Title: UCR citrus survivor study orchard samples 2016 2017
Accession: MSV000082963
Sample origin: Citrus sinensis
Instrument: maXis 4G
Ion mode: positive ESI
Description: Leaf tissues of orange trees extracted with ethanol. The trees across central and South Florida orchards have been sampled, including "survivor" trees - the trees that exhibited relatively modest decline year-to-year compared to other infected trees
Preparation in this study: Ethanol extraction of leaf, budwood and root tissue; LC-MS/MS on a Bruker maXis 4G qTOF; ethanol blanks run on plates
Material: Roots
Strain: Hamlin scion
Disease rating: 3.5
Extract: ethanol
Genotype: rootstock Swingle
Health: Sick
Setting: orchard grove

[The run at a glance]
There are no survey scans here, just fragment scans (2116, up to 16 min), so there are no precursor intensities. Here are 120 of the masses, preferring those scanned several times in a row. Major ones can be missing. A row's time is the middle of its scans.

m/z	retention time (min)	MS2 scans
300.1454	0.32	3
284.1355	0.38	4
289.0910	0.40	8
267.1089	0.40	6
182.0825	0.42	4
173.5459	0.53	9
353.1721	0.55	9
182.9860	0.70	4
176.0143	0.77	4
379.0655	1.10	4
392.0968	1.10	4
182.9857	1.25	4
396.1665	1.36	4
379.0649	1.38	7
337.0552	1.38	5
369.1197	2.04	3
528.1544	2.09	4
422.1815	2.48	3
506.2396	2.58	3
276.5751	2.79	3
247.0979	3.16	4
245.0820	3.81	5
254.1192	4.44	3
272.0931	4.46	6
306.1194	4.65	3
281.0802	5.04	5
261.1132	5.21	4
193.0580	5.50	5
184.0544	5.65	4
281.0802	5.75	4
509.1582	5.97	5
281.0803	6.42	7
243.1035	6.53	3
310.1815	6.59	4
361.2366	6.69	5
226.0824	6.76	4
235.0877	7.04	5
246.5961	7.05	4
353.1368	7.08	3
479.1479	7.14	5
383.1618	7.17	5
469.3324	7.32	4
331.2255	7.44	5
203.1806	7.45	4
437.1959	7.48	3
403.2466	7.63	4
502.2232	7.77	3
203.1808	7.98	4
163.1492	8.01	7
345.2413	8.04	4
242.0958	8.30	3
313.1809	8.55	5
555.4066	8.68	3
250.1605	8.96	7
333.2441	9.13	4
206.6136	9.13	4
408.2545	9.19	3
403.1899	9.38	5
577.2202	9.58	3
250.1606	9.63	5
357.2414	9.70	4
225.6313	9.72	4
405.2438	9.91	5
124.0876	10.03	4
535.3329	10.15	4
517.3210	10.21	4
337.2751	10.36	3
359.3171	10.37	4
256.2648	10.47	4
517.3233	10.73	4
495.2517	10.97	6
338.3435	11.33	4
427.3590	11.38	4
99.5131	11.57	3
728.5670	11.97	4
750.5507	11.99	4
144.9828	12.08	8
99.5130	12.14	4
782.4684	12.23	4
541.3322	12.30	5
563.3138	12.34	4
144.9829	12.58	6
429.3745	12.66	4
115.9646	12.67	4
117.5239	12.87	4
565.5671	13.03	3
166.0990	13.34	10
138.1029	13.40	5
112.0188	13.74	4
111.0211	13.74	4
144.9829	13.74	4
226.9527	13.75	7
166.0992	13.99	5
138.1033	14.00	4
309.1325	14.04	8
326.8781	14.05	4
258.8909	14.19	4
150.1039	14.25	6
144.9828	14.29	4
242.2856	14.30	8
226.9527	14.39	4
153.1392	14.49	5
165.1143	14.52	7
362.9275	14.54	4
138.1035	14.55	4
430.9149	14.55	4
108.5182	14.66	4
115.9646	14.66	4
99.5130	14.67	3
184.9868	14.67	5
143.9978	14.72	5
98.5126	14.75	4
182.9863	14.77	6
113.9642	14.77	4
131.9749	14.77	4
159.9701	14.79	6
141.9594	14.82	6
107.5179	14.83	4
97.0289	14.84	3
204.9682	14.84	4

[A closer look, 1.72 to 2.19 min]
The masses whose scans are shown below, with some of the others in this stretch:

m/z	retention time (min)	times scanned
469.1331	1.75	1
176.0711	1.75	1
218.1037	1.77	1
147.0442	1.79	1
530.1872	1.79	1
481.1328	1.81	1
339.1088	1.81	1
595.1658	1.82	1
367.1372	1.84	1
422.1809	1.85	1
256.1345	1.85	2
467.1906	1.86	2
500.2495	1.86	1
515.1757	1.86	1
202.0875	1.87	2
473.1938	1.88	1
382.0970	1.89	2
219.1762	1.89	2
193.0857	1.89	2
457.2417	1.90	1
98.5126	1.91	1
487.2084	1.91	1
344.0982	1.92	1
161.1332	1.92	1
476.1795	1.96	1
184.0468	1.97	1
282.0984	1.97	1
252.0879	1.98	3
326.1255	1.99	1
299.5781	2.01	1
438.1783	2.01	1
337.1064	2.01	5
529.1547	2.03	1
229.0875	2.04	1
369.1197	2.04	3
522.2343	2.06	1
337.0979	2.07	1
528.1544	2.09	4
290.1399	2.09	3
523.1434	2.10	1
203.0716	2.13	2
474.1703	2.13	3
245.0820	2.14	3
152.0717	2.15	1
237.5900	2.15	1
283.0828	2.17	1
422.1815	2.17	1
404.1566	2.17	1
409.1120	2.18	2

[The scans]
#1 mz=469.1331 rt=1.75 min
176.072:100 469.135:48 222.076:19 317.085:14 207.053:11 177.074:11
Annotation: The ion is C19H26NaO12+. This scan alone may not settle the call. Some main peaks are unassigned, so the spectrum may be mixed.

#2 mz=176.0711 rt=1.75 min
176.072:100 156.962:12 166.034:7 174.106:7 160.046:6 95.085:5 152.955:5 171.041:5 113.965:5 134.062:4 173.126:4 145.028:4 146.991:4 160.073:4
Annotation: The ion is C10H10NO2+. This scan alone may not settle the call.

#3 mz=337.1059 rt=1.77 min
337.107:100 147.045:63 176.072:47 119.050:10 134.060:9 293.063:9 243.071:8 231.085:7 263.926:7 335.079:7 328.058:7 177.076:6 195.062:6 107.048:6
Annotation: Tentative composition C18H18NaO5+. This scan alone may not settle the call.

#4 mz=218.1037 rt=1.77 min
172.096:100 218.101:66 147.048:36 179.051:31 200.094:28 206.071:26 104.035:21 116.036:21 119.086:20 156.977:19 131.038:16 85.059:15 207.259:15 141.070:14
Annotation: The ion is C9H16NO5+. This scan alone may not settle the call.

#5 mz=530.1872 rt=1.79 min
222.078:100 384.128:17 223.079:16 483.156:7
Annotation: Ion C23H32NO13+, likely [M+H]+ of C23H31NO13; structure open. Estimated probability 0.73.
Peaks: 222.078 C11H12NO4+; 483.156 C22H27O12+ (CH5NO lost)

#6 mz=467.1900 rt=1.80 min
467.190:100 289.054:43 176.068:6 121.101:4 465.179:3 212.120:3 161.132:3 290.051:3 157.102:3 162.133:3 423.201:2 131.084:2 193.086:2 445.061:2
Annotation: Tentative composition C21H32NaO10+. This scan alone may not settle the call. Estimated probability 0.73.
Peaks: 121.101 C9H13+; 157.102 C12H13+; 193.086 C11H13O3+; 289.054 C9H14NaO9+ (C12H18O lost); 423.201 C20H32NaO8+ (CO2 lost); 467.190 C21H32NaO10+ precursor

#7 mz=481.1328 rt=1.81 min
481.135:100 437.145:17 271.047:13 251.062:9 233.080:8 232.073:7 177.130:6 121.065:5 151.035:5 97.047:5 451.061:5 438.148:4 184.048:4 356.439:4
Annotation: Tentative composition C22H25O12+. This scan alone may not settle the call.

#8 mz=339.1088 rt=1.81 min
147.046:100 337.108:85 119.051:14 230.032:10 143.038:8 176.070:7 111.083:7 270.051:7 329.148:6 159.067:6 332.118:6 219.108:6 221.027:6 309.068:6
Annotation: Tentative composition C16H19O8+. Estimated probability 0.69.
Peaks: 119.051 C8H7O+; 147.046 C9H7O2+ (C7H12O6 lost)

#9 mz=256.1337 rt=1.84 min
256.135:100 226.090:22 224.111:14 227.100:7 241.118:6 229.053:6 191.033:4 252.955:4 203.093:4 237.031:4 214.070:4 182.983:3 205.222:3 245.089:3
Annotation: Tentative composition C16H18NO2+.

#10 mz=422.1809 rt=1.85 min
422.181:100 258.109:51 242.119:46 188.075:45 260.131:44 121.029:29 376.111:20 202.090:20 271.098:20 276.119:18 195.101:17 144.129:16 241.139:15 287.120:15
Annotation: Tentative composition C22H24N5O4+. This scan alone may not settle the call.

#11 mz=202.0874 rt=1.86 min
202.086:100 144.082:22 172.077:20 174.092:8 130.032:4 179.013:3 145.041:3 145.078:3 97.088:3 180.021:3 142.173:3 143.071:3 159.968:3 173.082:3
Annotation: The ion is C12H12NO2+. This scan alone may not settle the call. Estimated probability 0.97.
Peaks: 144.082 C10H10N+ (C2H2O2 lost); 172.077 C11H10NO+ (CH2O lost); 174.092 C11H12NO+ (CO lost); 202.086 C12H12NO2+ precursor

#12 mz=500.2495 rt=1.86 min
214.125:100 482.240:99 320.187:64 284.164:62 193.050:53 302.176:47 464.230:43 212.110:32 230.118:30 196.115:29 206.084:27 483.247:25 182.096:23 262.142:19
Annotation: Ion C24H38NO10+, likely [M+H]+ of C24H37NO10; structure open. Estimated probability 0.90.
Peaks: 182.096 C13H12N+; 193.050 C10H9O4+; 196.115 C14H14N+; 206.084 C11H12NO3+; 212.110 C14H14NO+; 214.125 C14H16NO+; 230.118 C14H16NO2+; 302.176 C18H24NO3+ (C6H14O7 lost); 320.187 C18H26NO4+ (C6H12O6 lost); 464.230 C24H34NO8+ (2 H2O lost); 482.240 C24H36NO9+ (H2O lost)

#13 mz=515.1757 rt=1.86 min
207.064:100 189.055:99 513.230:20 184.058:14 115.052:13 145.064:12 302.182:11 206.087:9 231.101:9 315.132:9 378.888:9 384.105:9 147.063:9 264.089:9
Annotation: Tentative composition C23H31O13+. This scan alone may not settle the call.

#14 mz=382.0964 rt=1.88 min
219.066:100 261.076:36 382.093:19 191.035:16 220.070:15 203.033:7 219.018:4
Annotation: Tentative composition C17H20NO7S+. Estimated probability 0.78.
Peaks: 191.035 C10H7O4+ (C7H13NO3S lost); 203.033 C11H7O4+ (C6H13NO3S lost); 219.066 C12H11O4+ (C5H9NO3S lost); 261.076 C14H13O5+ (C3H7NO2S lost)

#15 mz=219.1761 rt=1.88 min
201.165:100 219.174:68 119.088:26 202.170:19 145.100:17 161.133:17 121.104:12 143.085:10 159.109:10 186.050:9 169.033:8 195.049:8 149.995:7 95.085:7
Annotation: Tentative composition C15H23O+. Possibly formed in the source. Estimated probability 0.78.
Peaks: 95.085 C7H11+ (C8H12O lost); 161.133 C12H17+ (C3H6O lost); 201.165 C15H21+ (H2O lost); 219.174 C15H23O+ precursor

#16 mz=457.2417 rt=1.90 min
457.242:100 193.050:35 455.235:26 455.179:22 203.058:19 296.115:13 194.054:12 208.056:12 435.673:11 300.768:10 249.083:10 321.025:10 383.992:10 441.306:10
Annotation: Tentative composition C21H38NaO9+. Another ion of the same compound would help confirm this.

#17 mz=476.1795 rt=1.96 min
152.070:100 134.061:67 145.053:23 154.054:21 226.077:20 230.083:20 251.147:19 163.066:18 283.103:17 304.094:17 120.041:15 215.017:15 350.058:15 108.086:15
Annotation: Tentative composition C20H30NO12+. This scan alone may not settle the call. Estimated probability 0.87.
Peaks: 134.061 C8H8NO+; 230.083 C13H12NO3+; 251.147 C18H19O+; 283.103 C10H19O9+ (C10H11NO3 lost)
Possible structures for C20H29NO12 [M+H]+ (probability): 12% NC(=O)C(OC1OC(COC2OC(CO)C(O)C(O)C2O)C(O)C(O)C1O)c1ccccc1; 88% something else

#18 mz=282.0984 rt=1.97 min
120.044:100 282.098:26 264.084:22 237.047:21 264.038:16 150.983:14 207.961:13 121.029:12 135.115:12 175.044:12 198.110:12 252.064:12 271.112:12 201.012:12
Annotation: The ion is C13H16NO6+. This scan alone may not settle the call.

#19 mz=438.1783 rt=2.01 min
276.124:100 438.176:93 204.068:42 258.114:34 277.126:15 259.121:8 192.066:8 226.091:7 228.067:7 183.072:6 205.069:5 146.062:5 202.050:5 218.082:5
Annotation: Ion C21H28NO9+, likely [M+H]+ of C21H27NO9; structure open. Estimated probability 0.93. Likely class: Quinolines and derivatives.
Peaks: 146.062 C9H8NO+; 192.066 C10H10NO3+; 202.050 C11H8NO3+; 204.068 C11H10NO3+; 218.082 C12H12NO3+; 228.067 C13H10NO3+; 258.114 C15H16NO3+ (C6H12O6 lost); 276.124 C15H18NO4+ (C6H10O5 lost); 438.176 C21H28NO9+ precursor

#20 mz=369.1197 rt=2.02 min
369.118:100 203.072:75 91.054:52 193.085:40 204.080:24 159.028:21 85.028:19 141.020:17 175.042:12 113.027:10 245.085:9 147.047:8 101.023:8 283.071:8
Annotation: Tentative composition C17H21O9+. This scan alone may not settle the call. Estimated probability 0.89.
Peaks: 85.028 C4H5O2+; 91.054 C7H7+; 101.023 C4H5O3+; 141.020 C6H5O4+; 203.072 C12H11O3+ (C5H10O6 lost); 369.118 C17H21O9+ precursor

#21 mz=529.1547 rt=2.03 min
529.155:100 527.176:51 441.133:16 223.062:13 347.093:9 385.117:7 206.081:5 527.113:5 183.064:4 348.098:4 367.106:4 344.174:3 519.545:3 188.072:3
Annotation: Tentative composition C21H30NaO14+. This scan alone may not settle the call.

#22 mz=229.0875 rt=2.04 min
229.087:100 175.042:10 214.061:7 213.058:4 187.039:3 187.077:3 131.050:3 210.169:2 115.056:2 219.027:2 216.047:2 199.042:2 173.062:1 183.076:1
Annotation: Tentative composition C14H13O3+.

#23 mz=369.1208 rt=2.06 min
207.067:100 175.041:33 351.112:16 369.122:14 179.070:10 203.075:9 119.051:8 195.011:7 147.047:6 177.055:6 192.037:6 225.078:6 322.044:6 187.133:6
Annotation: Tentative composition C17H21O9+. Estimated probability 0.81.
Peaks: 119.051 C8H7O+; 175.041 C10H7O3+ (C7H14O6 lost); 177.055 C10H9O3+ (C7H12O6 lost); 179.070 C10H11O3+ (C7H10O6 lost); 207.067 C11H11O4+ (C6H10O5 lost); 225.078 C11H13O5+ (C6H8O4 lost); 351.112 C17H19O8+ (H2O lost); 369.122 C17H21O9+ precursor

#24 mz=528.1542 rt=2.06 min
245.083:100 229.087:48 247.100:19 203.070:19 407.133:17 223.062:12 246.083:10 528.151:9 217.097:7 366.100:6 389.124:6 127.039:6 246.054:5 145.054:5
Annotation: Ion C23H30NO11S+, likely [M+H]+ of C23H29NO11S; structure open. Estimated probability 0.76.
Peaks: 127.039 C6H7O3+; 203.070 C12H11O3+; 223.062 C11H11O5+; 229.087 C14H13O3+; 246.083 C6H16NO9+; 389.124 C20H21O8+ (C3H9NO3S lost); 407.133 C20H23O9+ (C3H7NO2S lost); 528.151 C23H30NO11S+ precursor
Possible structures for C23H29NO11S [M+H]+ (probability): 20% CC1(C)Oc2ccc3ccc(=O)oc3c2C(SCC(N)C(=O)O)C1OC1OC(CO)C(O)C(O)C1O (in silico); 80% something else

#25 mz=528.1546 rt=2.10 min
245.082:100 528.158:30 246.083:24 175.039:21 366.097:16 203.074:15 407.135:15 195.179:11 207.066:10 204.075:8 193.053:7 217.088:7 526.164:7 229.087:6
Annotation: Ion C23H30NO11S+, likely [M+H]+ of C23H29NO11S; structure open. This scan alone may not settle the call. Estimated probability 0.75.
Peaks: 175.039 C10H7O3+; 193.053 C7H13O4S+; 203.074 C9H15O3S+; 207.066 C11H11O4+; 217.088 C13H13O3+; 229.087 C14H13O3+; 245.082 C14H13O4+; 366.097 C20H16NO6+; 407.135 C20H23O9+ (C3H7NO2S lost); 528.158 C23H30NO11S+ precursor
Possible structures for C23H29NO11S [M+H]+ (probability): 14% CC1(C)Oc2ccc3ccc(=O)oc3c2C(SCC(N)C(=O)O)C1OC1OC(CO)C(O)C(O)C1O (in silico); 86% something else

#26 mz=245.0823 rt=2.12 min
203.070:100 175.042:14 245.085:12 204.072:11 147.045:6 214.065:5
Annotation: Tentative composition C14H13O4+. This scan alone may not settle the call. Estimated probability 0.86.
Peaks: 147.045 C9H7O2+ (C5H6O2 lost); 203.070 C12H11O3+ (C2H2O lost)
Possible structures (probability): 20% Khellactone, CC1(C)Oc2ccc3ccc(=O)oc3c2C(O)C1O as [M+H-H2O]+; 8% Suberenone, COc1cc2oc(=O)ccc2cc1C=CC(C)=O as [M+H]+; 6% (2-oxo-8-prop-2-enylchromen-7-yl) acetate, C=CCc1c(OC(C)=O)ccc2ccc(=O)oc12 as [M+H]+; 66% something else

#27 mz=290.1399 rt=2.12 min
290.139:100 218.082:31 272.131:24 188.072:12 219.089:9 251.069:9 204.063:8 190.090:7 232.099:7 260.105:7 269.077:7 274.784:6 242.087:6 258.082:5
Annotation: Tentative composition C16H20NO4+.

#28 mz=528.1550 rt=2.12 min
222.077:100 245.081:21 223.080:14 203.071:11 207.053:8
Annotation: Ion C23H30NO11S+, likely [M+H]+ of C23H29NO11S; structure open. This scan alone may not settle the call. Estimated probability 0.75.
Peaks: 203.071 C12H11O3+; 222.077 C11H12NO4+; 245.081 C14H13O4+
Possible structures for C23H29NO11S [M+H]+ (probability): 14% CC1(C)Oc2ccc3ccc(=O)oc3c2C(SCC(N)C(=O)O)C1OC1OC(CO)C(O)C(O)C1O (in silico); 86% something else

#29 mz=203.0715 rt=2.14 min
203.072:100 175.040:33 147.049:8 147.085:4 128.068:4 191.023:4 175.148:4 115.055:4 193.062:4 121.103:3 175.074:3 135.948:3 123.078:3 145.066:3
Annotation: Ion C12H11O3+, likely [M+H]+ of C12H10O3; structure open. This scan alone may not settle the call. Estimated probability 0.85.
Peaks: 115.055 C9H7+ (C3H4O3 lost); 145.066 C10H9O+ (C2H2O2 lost); 175.040 C10H7O3+ (C2H4 lost); 203.072 C12H11O3+ precursor
Possible structures for C12H10O3 [M+H]+ (probability): 28% 7-hydroxy-8-prop-2-enylchromen-2-one, C=CCc1c(O)ccc2ccc(=O)oc12; 5% 8-methyl-8,9-dihydrofuro[2,3-h]chromen-2-one, CC1Cc2c(ccc3ccc(=O)oc23)O1; 4% 6-hydroxy-5-prop-2-enylchromen-4-one, C=CCc1c(O)ccc2occc(=O)c12; 4% 6-hydroxy-5-prop-2-enylchromen-2-one, C=CCc1c(O)ccc2oc(=O)ccc12; 4% 7-allyloxycoumarin, C=CCOc1ccc2ccc(=O)oc2c1; 55% something else

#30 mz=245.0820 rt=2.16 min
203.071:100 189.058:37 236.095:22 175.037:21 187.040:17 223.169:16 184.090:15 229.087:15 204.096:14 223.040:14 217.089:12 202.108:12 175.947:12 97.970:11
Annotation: Tentative composition C14H13O4+. Some main peaks are unassigned, so the spectrum may be mixed.

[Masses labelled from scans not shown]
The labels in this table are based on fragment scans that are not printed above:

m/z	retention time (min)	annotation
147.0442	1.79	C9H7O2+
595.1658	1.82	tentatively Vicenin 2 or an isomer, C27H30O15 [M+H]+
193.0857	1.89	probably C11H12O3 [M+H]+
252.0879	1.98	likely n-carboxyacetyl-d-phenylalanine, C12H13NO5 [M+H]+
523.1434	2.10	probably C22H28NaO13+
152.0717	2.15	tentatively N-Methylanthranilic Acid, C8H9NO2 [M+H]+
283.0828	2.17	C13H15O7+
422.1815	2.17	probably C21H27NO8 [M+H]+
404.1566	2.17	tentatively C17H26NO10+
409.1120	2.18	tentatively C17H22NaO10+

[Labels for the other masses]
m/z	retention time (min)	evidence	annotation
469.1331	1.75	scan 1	probably C19H26NaO12+ (the spectrum may be mixed)
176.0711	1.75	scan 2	probably C10H10NO2+
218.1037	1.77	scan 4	probably C9H16NO5+
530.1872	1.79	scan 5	probably C23H31NO13 [M+H]+
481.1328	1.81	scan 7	tentatively C22H25O12+
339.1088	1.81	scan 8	tentatively C16H19O8+
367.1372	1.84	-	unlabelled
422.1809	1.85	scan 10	tentatively C22H24N5O4+
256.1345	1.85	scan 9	tentatively C16H18NO2+
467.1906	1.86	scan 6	tentatively C21H32NaO10+
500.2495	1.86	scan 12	probably C24H37NO10 [M+H]+
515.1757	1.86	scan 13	tentatively C23H31O13+
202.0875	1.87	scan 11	probably C12H12NO2+
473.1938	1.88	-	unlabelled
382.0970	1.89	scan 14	tentatively C17H20NO7S+
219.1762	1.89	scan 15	tentatively C15H23O+
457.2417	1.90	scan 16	tentatively C21H38NaO9+
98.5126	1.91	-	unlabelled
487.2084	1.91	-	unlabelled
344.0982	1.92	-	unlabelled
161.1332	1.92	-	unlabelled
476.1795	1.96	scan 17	tentatively C20H30NO12+
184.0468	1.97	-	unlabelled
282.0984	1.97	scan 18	probably C13H16NO6+
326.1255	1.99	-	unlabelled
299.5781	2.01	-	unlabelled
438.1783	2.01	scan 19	probably C21H27NO9 [M+H]+
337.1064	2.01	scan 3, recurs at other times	tentatively C18H18NaO5+ (perhaps background, or a peak's tail)
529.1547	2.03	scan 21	tentatively C21H30NaO14+
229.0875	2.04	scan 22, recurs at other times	tentatively C14H13O3+ (perhaps background, or a peak's tail)
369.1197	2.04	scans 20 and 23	tentatively C17H21O9+
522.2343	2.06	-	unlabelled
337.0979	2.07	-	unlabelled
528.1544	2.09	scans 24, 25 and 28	probably C23H29NO11S [M+H]+
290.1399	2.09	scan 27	tentatively C16H20NO4+
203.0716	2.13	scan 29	probably C12H10O3 [M+H]+
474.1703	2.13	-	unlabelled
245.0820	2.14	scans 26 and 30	tentatively C14H13O4+
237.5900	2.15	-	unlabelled